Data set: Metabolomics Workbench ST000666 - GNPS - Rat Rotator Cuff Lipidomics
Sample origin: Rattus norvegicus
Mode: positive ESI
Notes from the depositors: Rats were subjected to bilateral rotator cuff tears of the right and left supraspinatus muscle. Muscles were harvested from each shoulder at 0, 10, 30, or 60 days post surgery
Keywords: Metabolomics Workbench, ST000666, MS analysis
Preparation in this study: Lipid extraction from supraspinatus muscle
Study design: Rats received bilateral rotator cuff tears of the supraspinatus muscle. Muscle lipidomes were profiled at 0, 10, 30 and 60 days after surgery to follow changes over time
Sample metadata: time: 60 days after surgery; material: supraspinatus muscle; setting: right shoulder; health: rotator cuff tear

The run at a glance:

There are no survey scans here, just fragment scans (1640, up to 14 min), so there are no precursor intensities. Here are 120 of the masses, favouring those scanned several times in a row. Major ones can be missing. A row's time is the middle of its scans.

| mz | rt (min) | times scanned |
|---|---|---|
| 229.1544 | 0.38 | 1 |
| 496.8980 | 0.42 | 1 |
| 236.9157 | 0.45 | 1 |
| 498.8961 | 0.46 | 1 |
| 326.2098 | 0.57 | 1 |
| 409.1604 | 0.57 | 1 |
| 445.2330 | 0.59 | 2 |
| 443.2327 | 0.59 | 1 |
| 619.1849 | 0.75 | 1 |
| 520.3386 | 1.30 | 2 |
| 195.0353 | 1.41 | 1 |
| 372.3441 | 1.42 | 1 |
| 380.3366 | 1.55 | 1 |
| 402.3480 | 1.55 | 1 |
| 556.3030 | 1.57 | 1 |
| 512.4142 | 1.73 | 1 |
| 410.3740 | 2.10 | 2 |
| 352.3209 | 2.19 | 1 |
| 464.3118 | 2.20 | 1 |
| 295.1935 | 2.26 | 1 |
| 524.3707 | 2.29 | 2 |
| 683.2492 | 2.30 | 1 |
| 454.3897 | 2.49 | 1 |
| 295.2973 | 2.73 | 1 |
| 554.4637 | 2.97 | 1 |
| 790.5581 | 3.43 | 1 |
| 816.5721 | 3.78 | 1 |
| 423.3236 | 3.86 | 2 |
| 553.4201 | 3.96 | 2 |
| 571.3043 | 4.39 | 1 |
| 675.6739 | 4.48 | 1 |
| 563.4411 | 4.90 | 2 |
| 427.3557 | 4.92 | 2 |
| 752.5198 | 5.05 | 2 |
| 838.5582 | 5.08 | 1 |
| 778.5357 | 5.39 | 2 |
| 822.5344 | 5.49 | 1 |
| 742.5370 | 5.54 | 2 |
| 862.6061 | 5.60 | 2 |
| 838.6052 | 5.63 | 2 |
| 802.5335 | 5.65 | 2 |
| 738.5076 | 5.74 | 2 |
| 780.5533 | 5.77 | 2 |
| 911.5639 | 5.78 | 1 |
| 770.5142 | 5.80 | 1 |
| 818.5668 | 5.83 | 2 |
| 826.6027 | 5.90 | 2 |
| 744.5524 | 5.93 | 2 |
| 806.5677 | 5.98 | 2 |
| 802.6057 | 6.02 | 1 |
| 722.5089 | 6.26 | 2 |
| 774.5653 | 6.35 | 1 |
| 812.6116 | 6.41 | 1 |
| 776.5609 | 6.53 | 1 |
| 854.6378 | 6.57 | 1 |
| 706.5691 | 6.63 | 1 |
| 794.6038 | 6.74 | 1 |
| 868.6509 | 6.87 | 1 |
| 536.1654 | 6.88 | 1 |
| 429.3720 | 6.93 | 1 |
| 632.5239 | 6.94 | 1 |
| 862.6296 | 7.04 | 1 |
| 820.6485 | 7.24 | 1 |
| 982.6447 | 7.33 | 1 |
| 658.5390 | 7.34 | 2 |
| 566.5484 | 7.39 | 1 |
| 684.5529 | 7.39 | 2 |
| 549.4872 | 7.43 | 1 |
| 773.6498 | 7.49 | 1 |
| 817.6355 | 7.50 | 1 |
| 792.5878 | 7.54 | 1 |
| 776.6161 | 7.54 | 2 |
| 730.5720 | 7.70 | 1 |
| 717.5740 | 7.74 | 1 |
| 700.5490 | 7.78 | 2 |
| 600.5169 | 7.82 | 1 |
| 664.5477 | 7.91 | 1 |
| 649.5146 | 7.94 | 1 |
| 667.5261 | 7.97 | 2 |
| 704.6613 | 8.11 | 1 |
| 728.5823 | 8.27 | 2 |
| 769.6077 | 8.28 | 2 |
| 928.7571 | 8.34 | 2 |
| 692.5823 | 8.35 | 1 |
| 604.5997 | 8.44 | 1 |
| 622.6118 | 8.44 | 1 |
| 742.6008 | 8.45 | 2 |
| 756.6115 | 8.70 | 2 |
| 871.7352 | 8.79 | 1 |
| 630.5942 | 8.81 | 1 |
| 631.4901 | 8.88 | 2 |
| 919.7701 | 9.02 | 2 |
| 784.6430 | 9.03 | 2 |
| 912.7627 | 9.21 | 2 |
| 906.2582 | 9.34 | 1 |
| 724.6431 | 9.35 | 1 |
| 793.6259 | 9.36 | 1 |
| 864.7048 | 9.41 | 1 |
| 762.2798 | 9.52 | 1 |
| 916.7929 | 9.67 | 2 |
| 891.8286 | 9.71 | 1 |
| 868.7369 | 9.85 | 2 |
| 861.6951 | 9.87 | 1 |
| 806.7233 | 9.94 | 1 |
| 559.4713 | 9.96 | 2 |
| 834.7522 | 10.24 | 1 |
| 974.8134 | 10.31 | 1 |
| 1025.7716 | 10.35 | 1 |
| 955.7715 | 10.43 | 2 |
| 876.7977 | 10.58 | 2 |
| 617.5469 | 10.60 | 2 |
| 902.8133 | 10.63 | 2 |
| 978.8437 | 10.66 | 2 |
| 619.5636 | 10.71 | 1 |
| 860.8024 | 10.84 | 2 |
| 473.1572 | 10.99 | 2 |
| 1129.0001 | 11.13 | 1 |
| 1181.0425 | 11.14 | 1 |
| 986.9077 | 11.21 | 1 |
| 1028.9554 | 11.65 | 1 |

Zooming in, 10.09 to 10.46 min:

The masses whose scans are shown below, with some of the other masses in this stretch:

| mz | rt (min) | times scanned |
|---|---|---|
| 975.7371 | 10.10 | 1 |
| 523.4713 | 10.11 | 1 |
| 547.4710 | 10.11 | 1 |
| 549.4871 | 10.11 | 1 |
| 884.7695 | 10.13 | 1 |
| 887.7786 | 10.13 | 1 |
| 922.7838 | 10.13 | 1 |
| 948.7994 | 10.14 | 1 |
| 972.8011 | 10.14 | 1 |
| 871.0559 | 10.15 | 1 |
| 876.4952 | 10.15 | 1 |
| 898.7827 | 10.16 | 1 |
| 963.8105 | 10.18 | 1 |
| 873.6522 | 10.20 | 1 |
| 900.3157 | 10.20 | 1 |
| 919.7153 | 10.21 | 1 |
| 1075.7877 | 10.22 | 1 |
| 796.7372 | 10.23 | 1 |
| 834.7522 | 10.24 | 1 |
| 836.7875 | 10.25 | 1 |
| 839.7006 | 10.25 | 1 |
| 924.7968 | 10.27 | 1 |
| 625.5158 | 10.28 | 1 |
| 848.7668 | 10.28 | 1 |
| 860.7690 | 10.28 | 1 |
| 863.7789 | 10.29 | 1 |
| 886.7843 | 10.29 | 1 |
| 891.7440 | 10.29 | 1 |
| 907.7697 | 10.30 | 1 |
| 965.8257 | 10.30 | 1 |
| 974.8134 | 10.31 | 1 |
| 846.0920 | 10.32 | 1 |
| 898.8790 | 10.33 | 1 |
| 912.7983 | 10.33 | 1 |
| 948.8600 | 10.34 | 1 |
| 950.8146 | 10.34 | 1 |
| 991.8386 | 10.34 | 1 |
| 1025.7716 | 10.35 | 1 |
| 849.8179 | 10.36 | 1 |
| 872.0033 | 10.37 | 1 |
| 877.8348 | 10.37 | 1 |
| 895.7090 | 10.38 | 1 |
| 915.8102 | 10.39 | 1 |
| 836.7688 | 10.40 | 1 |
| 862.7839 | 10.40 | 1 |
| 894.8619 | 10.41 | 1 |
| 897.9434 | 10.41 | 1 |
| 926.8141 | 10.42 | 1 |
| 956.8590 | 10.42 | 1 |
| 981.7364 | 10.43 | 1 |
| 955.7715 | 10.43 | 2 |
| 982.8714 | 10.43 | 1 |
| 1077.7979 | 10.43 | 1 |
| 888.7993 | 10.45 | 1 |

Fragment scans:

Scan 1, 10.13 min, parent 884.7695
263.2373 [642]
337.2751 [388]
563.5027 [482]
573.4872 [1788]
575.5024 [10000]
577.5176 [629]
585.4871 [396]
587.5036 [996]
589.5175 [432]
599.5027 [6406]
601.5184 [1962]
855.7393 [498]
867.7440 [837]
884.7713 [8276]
[M+NH4]+ of TG 53:5, C56H98O6 (rule-based lipid annotation).
Fragment ions:
- 263.2373: C18H31O+
- 563.5027: C36H67O4+
- 573.4872: C37H65O4+
- 575.5024: C37H67O4+
- 577.5176: C37H69O4+
- 587.5036: C38H67O4+
- 589.5175: C38H69O4+
- 599.5027: C39H67O4+
- 601.5184: C39H69O4+
- 855.7393: C55H99O6+ (CH3N lost)
- 867.7440: C56H99O6+ (NH3 lost)
- 884.7713: precursor

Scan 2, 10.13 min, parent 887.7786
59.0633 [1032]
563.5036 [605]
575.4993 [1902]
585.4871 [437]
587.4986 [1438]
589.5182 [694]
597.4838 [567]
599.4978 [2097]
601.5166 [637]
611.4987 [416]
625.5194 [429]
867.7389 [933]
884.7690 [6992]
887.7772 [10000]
Ion formula C55H103N2O6+; adduct and structure open. This ion alone may not settle the call.

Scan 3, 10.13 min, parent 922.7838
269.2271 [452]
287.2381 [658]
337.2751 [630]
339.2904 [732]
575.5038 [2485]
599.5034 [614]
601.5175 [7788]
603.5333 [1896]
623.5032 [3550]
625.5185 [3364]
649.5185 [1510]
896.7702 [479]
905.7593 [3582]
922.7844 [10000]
[M+NH4]+ of TG 56:7, C59H100O6 (rule-based lipid annotation).
Fragment ions:
- 269.2271: C20H29+
- 287.2381: C20H31O+
- 337.2751: C21H37O3+
- 339.2904: C21H39O3+
- 575.5038: C37H67O4+
- 599.5034: C39H67O4+
- 601.5175: C39H69O4+
- 603.5333: C39H71O4+
- 623.5032: C41H67O4+
- 625.5185: C41H69O4+
- 649.5185: C43H69O4+
- 896.7702: C57H102NO6+ (C2H2 lost)
- 905.7593: C59H101O6+ (NH3 lost)
- 922.7844: precursor

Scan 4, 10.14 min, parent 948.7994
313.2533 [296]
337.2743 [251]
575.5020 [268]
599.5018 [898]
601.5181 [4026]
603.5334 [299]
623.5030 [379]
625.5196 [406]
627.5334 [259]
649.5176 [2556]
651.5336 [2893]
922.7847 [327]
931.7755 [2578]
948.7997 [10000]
Lipid: TG 58:8 (C61H102O6, [M+NH4]+).
Fragment ions:
- 313.2533: C22H33O+
- 337.2743: C21H37O3+
- 575.5020: C37H67O4+
- 599.5018: C39H67O4+
- 601.5181: C39H69O4+
- 603.5334: C39H71O4+
- 623.5030: C41H67O4+
- 625.5196: C41H69O4+
- 627.5334: C41H71O4+
- 649.5176: C43H69O4+
- 651.5336: C43H71O4+
- 922.7847: C59H104NO6+ (C2H2 lost)
- 931.7755: C61H103O6+ (NH3 lost)
- 948.7997: precursor

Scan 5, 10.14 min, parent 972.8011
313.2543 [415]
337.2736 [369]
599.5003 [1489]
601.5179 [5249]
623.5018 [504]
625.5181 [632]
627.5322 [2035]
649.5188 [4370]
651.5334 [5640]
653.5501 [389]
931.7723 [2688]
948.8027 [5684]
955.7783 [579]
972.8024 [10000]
Ion formula C63H106NO6+; adduct and structure open.
Fragment ions:
- 313.2543: C22H33O+
- 337.2736: C21H37O3+
- 601.5179: C39H69O4+
- 623.5018: C41H67O4+
- 625.5181: C41H69O4+
- 627.5322: C41H71O4+
- 649.5188: C43H69O4+
- 651.5334: C43H71O4+
- 653.5501: C43H73O4+
- 931.7723: C61H103O6+ (C2H3N lost)
- 955.7783: C63H103O6+ (NH3 lost)
- 972.8024: precursor

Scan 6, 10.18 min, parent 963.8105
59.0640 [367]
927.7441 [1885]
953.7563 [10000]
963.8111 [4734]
Ion formula C61H107N2O6+; adduct and structure open. This ion alone may not settle the call. Much of the strong signal is not assigned to this ion.

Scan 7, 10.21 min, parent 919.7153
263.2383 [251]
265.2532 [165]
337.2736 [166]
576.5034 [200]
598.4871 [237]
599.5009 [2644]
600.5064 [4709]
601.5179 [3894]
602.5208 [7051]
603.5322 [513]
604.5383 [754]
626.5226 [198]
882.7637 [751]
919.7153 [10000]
Best ion formula, uncertain: C57H100KO6+.
Fragment ions:
- 599.5009: C39H67O4+
- 600.5064: C41H69K+•
- 601.5179: C39H69O4+
- 602.5208: C41H71K+•
- 603.5322: C39H71O4+
- 604.5383: C41H73K+•
- 919.7153: precursor

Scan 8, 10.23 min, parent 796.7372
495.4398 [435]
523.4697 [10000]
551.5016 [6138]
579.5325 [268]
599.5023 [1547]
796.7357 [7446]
Level 3: TG 46:0 | C49H94O6 | [M+NH4]+. Sum composition; the individual chains are not resolved.
Fragment ions:
- 495.4398: C31H59O4+
- 523.4697: C33H63O4+
- 551.5016: C35H67O4+
- 796.7357: precursor

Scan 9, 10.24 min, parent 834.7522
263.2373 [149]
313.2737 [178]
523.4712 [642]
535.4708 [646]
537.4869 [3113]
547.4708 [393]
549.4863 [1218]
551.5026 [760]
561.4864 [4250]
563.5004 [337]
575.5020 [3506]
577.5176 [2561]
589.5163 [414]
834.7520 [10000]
Lipid: TG 49:2 (C52H96O6, [M+NH4]+).
Fragment ions:
- 313.2737: C19H37O3+
- 523.4712: C33H63O4+
- 535.4708: C34H63O4+
- 537.4869: C34H65O4+
- 547.4708: C35H63O4+
- 549.4863: C35H65O4+
- 551.5026: C35H67O4+
- 561.4864: C36H65O4+
- 575.5020: C37H67O4+
- 577.5176: C37H69O4+
- 589.5163: C38H69O4+
- 834.7520: precursor

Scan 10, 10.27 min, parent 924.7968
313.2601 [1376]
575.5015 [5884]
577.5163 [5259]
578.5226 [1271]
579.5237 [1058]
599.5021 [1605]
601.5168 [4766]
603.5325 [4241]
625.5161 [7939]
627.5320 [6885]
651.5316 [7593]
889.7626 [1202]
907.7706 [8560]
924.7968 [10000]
Level 3: TG 56:6 | C59H102O6 | [M+NH4]+.
Fragment ions:
- 575.5015: C37H67O4+
- 577.5163: C37H69O4+
- 599.5021: C39H67O4+
- 601.5168: C39H69O4+
- 603.5325: C39H71O4+
- 625.5161: C41H69O4+
- 627.5320: C41H71O4+
- 651.5316: C43H71O4+
- 889.7626: C59H101O5+ (H2O + NH3 lost)
- 907.7706: C59H103O6+ (NH3 lost)
- 924.7968: precursor

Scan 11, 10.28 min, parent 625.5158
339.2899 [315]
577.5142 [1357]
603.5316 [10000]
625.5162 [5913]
Best ion formula, uncertain: C39H70NaO4+. Much of the strong signal is not assigned to this ion.

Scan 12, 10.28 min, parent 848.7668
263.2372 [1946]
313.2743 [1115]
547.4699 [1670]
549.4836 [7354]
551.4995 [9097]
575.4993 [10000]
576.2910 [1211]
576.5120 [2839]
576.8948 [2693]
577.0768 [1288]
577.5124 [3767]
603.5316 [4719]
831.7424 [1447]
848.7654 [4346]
[M+NH4]+ of TG 50:2, C53H98O6 (rule-based lipid annotation).
Fragment ions:
- 263.2372: C18H31O+
- 313.2743: C19H37O3+
- 547.4699: C35H63O4+
- 576.5120: C37H68O4+•
- 831.7424: C53H99O6+ (NH3 lost)
- 848.7654: precursor

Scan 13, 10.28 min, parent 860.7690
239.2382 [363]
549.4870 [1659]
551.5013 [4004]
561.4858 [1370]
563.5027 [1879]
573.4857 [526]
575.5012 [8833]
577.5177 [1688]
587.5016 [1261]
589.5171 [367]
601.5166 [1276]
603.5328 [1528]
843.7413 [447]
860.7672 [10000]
triacylglycerol; TG 51:3; C54H98O6; [M+NH4]+.
Fragment ions:
- 239.2382: C16H31O+
- 549.4870: C35H65O4+
- 551.5013: C35H67O4+
- 561.4858: C36H65O4+
- 563.5027: C36H67O4+
- 573.4857: C37H65O4+
- 575.5012: C37H67O4+
- 577.5177: C37H69O4+
- 587.5016: C38H67O4+
- 589.5171: C38H69O4+
- 601.5166: C39H69O4+
- 603.5328: C39H71O4+
- 843.7413: C54H99O6+ (NH3 lost)
- 860.7672: precursor

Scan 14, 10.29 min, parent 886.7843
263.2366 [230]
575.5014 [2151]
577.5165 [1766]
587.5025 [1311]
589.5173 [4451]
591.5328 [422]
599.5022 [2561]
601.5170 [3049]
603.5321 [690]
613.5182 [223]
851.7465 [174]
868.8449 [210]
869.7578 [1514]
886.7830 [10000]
Level 3: TG 53:4 | C56H100O6 | [M+NH4]+. Only the total of carbons and double bonds is known.
Fragment ions:
- 263.2366: C18H31O+
- 575.5014: C37H67O4+
- 577.5165: C37H69O4+
- 587.5025: C38H67O4+
- 589.5173: C38H69O4+
- 591.5328: C38H71O4+
- 599.5022: C39H67O4+
- 601.5170: C39H69O4+
- 603.5321: C39H71O4+
- 613.5182: C40H69O4+
- 869.7578: C56H101O6+ (NH3 lost)
- 886.7830: precursor

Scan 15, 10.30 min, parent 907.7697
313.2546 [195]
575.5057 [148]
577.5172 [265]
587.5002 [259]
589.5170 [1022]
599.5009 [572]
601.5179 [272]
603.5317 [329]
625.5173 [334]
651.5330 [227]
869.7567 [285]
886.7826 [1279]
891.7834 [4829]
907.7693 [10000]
Appears at about the same time as scan 10, and together they fit one molecule, C59H102O6, as [M+NH4]+ there and [M+H]+ here. From this scan alone: Best ion formula, uncertain: C57H104NaO6+.

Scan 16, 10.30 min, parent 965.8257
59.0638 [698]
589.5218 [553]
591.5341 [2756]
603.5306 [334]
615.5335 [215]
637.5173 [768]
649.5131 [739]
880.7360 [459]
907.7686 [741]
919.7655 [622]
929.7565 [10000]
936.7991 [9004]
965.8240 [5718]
Ion formula C61H109N2O6+; adduct and structure open. This ion alone may not settle the call.
Fragment ions:
- 589.5218: C38H69O4+
- 649.5131: C38H69N2O6+
- 880.7360: C56H98NO6+ (C5H11N lost)
- 936.7991: C60H106NO6+ (CH3N lost)
- 965.8240: precursor

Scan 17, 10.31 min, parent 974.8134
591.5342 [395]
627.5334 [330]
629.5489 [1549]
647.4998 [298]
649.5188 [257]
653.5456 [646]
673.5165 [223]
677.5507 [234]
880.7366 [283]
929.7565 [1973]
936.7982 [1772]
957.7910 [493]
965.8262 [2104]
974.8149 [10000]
Ion formula C63H108NO6+; adduct and structure open.
Fragment ions:
- 591.5342: C38H71O4+
- 627.5334: C41H71O4+
- 629.5489: C41H73O4+
- 649.5188: C43H69O4+
- 673.5165: C45H69O4+
- 677.5507: C45H73O4+
- 880.7366: C56H98NO6+ (C7H10 lost)
- 929.7565: C61H101O6+ (C2H7N lost)
- 936.7982: C60H106NO6+ (C3H2 lost)
- 957.7910: C63H105O6+ (NH3 lost)
- 974.8149: precursor

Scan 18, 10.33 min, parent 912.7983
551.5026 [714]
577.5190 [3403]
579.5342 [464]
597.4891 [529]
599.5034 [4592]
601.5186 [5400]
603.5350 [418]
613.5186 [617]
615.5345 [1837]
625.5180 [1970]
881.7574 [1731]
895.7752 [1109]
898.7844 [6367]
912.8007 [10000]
Ion formula C58H106NO6+; adduct and structure open. Class: Glycerolipids.
Fragment ions:
- 551.5026: C35H67O4+
- 577.5190: C37H69O4+
- 579.5342: C37H71O4+
- 597.4891: C39H65O4+
- 599.5034: C39H67O4+
- 601.5186: C39H69O4+
- 603.5350: C39H71O4+
- 613.5186: C40H69O4+
- 615.5345: C40H71O4+
- 625.5180: C41H69O4+
- 881.7574: C57H101O6+ (CH5N lost)
- 895.7752: C58H103O6+ (NH3 lost)
- 898.7844: C57H104NO6+ (CH2 lost)
- 912.8007: precursor

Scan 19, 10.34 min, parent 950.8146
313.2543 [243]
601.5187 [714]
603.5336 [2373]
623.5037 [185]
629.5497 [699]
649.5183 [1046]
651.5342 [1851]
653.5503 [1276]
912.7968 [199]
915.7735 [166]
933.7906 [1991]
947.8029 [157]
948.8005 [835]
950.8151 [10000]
Ion formula C61H108NO6+; adduct and structure open. Class: Glycerolipids.
Fragment ions:
- 313.2543: C22H33O+
- 601.5187: C39H69O4+
- 603.5336: C39H71O4+
- 623.5037: C41H67O4+
- 629.5497: C41H73O4+
- 649.5183: C43H69O4+
- 651.5342: C43H71O4+
- 653.5503: C43H73O4+
- 933.7906: C61H105O6+ (NH3 lost)
- 950.8151: precursor

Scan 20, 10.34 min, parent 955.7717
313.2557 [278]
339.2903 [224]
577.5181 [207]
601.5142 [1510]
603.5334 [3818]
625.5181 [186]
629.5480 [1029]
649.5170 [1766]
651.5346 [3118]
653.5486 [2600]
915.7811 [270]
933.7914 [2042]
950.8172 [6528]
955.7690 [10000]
Best ion formula, uncertain: C61H104NaO6+.
Fragment ions:
- 601.5142: C37H70NaO4+
- 955.7690: precursor

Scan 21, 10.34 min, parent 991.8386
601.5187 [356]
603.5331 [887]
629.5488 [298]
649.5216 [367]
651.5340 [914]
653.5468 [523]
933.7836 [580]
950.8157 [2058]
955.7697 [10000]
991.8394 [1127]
Ion formula C63H111N2O6+; adduct and structure open. This ion alone may not settle the call. Much of the strong signal is not assigned to this ion.

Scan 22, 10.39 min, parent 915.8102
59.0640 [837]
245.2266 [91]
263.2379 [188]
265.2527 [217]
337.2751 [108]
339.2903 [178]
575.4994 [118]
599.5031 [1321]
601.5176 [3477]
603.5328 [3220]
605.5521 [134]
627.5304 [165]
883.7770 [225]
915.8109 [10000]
Ion formula C57H107N2O6+; adduct and structure open. This ion alone may not settle the call.
Fragment ions:
- 263.2379: C18H31O+
- 265.2527: C18H33O+
- 339.2903: C21H39O3+
- 627.5304: C36H71N2O6+
- 915.8109: precursor

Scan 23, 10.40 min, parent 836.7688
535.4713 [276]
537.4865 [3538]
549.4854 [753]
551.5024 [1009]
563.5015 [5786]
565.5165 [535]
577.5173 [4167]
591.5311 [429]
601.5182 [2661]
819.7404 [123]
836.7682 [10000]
Level 3: TG 49:1 | C52H98O6 | [M+NH4]+.
Fragment ions:
- 535.4713: C34H63O4+
- 537.4865: C34H65O4+
- 549.4854: C35H65O4+
- 551.5024: C35H67O4+
- 563.5015: C36H67O4+
- 565.5165: C36H69O4+
- 577.5173: C37H69O4+
- 836.7682: precursor

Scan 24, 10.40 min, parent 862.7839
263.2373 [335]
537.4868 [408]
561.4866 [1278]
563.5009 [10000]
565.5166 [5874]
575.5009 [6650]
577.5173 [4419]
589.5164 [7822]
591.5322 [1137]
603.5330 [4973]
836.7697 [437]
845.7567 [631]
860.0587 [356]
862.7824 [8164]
Lipid: TG 51:2 (C54H100O6, [M+NH4]+).
Fragment ions:
- 537.4868: C34H65O4+
- 561.4866: C36H65O4+
- 563.5009: C36H67O4+
- 565.5166: C36H69O4+
- 575.5009: C37H67O4+
- 577.5173: C37H69O4+
- 589.5164: C38H69O4+
- 591.5322: C38H71O4+
- 603.5330: C39H71O4+
- 836.7697: C52H102NO6+ (C2H2 lost)
- 845.7567: C54H101O6+ (NH3 lost)
- 862.7824: precursor

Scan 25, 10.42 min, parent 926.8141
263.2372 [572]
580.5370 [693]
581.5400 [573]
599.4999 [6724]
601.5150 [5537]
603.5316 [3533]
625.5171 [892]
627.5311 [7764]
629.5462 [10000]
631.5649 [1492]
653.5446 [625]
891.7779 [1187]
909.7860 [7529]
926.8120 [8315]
Level 3: TG 56:5 | C59H104O6 | [M+NH4]+.
Fragment ions:
- 263.2372: C18H31O+
- 625.5171: C41H69O4+
- 631.5649: C41H75O4+
- 891.7779: C59H103O5+ (H2O + NH3 lost)
- 909.7860: C59H105O6+ (NH3 lost)
- 926.8120: precursor

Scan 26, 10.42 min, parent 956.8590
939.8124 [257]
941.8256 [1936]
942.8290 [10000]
Best ion formula, uncertain: C61H114NO6+.

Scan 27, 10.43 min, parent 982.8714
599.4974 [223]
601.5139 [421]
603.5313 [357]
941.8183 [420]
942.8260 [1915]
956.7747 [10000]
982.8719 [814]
Best ion formula, uncertain: C63H116NO6+. A better scan would help confirm this.

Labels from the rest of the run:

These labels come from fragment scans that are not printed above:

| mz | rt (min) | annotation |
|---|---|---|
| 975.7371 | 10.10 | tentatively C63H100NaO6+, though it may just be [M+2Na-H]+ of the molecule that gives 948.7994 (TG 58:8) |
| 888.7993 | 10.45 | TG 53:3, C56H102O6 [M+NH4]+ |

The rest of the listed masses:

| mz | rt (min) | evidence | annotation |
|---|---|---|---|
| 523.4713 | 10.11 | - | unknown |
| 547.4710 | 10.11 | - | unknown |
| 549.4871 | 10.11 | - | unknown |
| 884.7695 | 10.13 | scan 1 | TG 53:5, C56H98O6 [M+NH4]+ |
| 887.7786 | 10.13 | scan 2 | probably C55H103N2O6+ |
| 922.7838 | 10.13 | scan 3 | TG 56:7, C59H100O6 [M+NH4]+ |
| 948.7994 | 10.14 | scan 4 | TG 58:8, C61H102O6 [M+NH4]+ |
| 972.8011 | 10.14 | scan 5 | C63H106NO6+ |
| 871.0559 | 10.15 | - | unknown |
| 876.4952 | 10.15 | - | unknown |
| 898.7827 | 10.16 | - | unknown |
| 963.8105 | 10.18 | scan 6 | probably C61H107N2O6+ (the spectrum may be mixed) |
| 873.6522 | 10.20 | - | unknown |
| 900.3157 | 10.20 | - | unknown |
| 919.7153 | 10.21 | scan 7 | tentatively C57H100KO6+ |
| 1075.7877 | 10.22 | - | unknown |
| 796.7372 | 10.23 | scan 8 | TG 46:0, C49H94O6 [M+NH4]+ |
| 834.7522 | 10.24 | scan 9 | TG 49:2, C52H96O6 [M+NH4]+ |
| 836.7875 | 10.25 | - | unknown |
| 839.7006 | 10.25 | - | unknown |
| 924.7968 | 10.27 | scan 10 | TG 56:6, C59H102O6 [M+NH4]+ |
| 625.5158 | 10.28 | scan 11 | tentatively C39H70NaO4+ (the spectrum may be mixed) |
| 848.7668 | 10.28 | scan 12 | TG 50:2, C53H98O6 [M+NH4]+ |
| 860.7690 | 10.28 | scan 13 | TG 51:3, C54H98O6 [M+NH4]+ |
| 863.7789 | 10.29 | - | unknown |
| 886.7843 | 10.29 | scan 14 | TG 53:4, C56H100O6 [M+NH4]+ |
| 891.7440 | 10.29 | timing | probably [M+Na]+ of the molecule that gives 886.7843 (TG 53:4) |
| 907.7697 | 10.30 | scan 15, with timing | tentatively C57H104NaO6+, though it may just be [M+H]+ of the molecule that gives 924.7968 (TG 56:6) |
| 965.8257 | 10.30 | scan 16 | probably C61H109N2O6+ |
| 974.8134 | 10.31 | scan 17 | C63H108NO6+ |
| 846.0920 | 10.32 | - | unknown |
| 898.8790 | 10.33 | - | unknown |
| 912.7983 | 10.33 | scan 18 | C58H106NO6+ |
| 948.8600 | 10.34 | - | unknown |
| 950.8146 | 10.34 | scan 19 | C61H108NO6+ |
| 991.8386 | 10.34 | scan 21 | probably C63H111N2O6+ (the spectrum may be mixed) |
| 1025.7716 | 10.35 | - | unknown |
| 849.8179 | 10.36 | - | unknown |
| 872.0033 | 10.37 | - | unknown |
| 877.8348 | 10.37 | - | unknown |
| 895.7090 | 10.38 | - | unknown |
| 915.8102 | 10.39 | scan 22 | probably C57H107N2O6+ |
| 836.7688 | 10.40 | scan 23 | TG 49:1, C52H98O6 [M+NH4]+ |
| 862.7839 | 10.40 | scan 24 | TG 51:2, C54H100O6 [M+NH4]+ |
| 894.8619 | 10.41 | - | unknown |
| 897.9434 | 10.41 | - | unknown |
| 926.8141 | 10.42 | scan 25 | TG 56:5, C59H104O6 [M+NH4]+ |
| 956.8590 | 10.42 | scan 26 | tentatively C61H114NO6+ |
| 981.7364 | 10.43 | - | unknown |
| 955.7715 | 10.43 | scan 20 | tentatively C61H104NaO6+ |
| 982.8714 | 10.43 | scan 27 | tentatively C63H116NO6+ |
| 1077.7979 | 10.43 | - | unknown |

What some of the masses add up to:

- At 10.29 min, 2 masses probably come from one molecule, TG 53:4 (C56H100O6): 886.7843 [M+NH4]+ and 891.7440 [M+Na]+.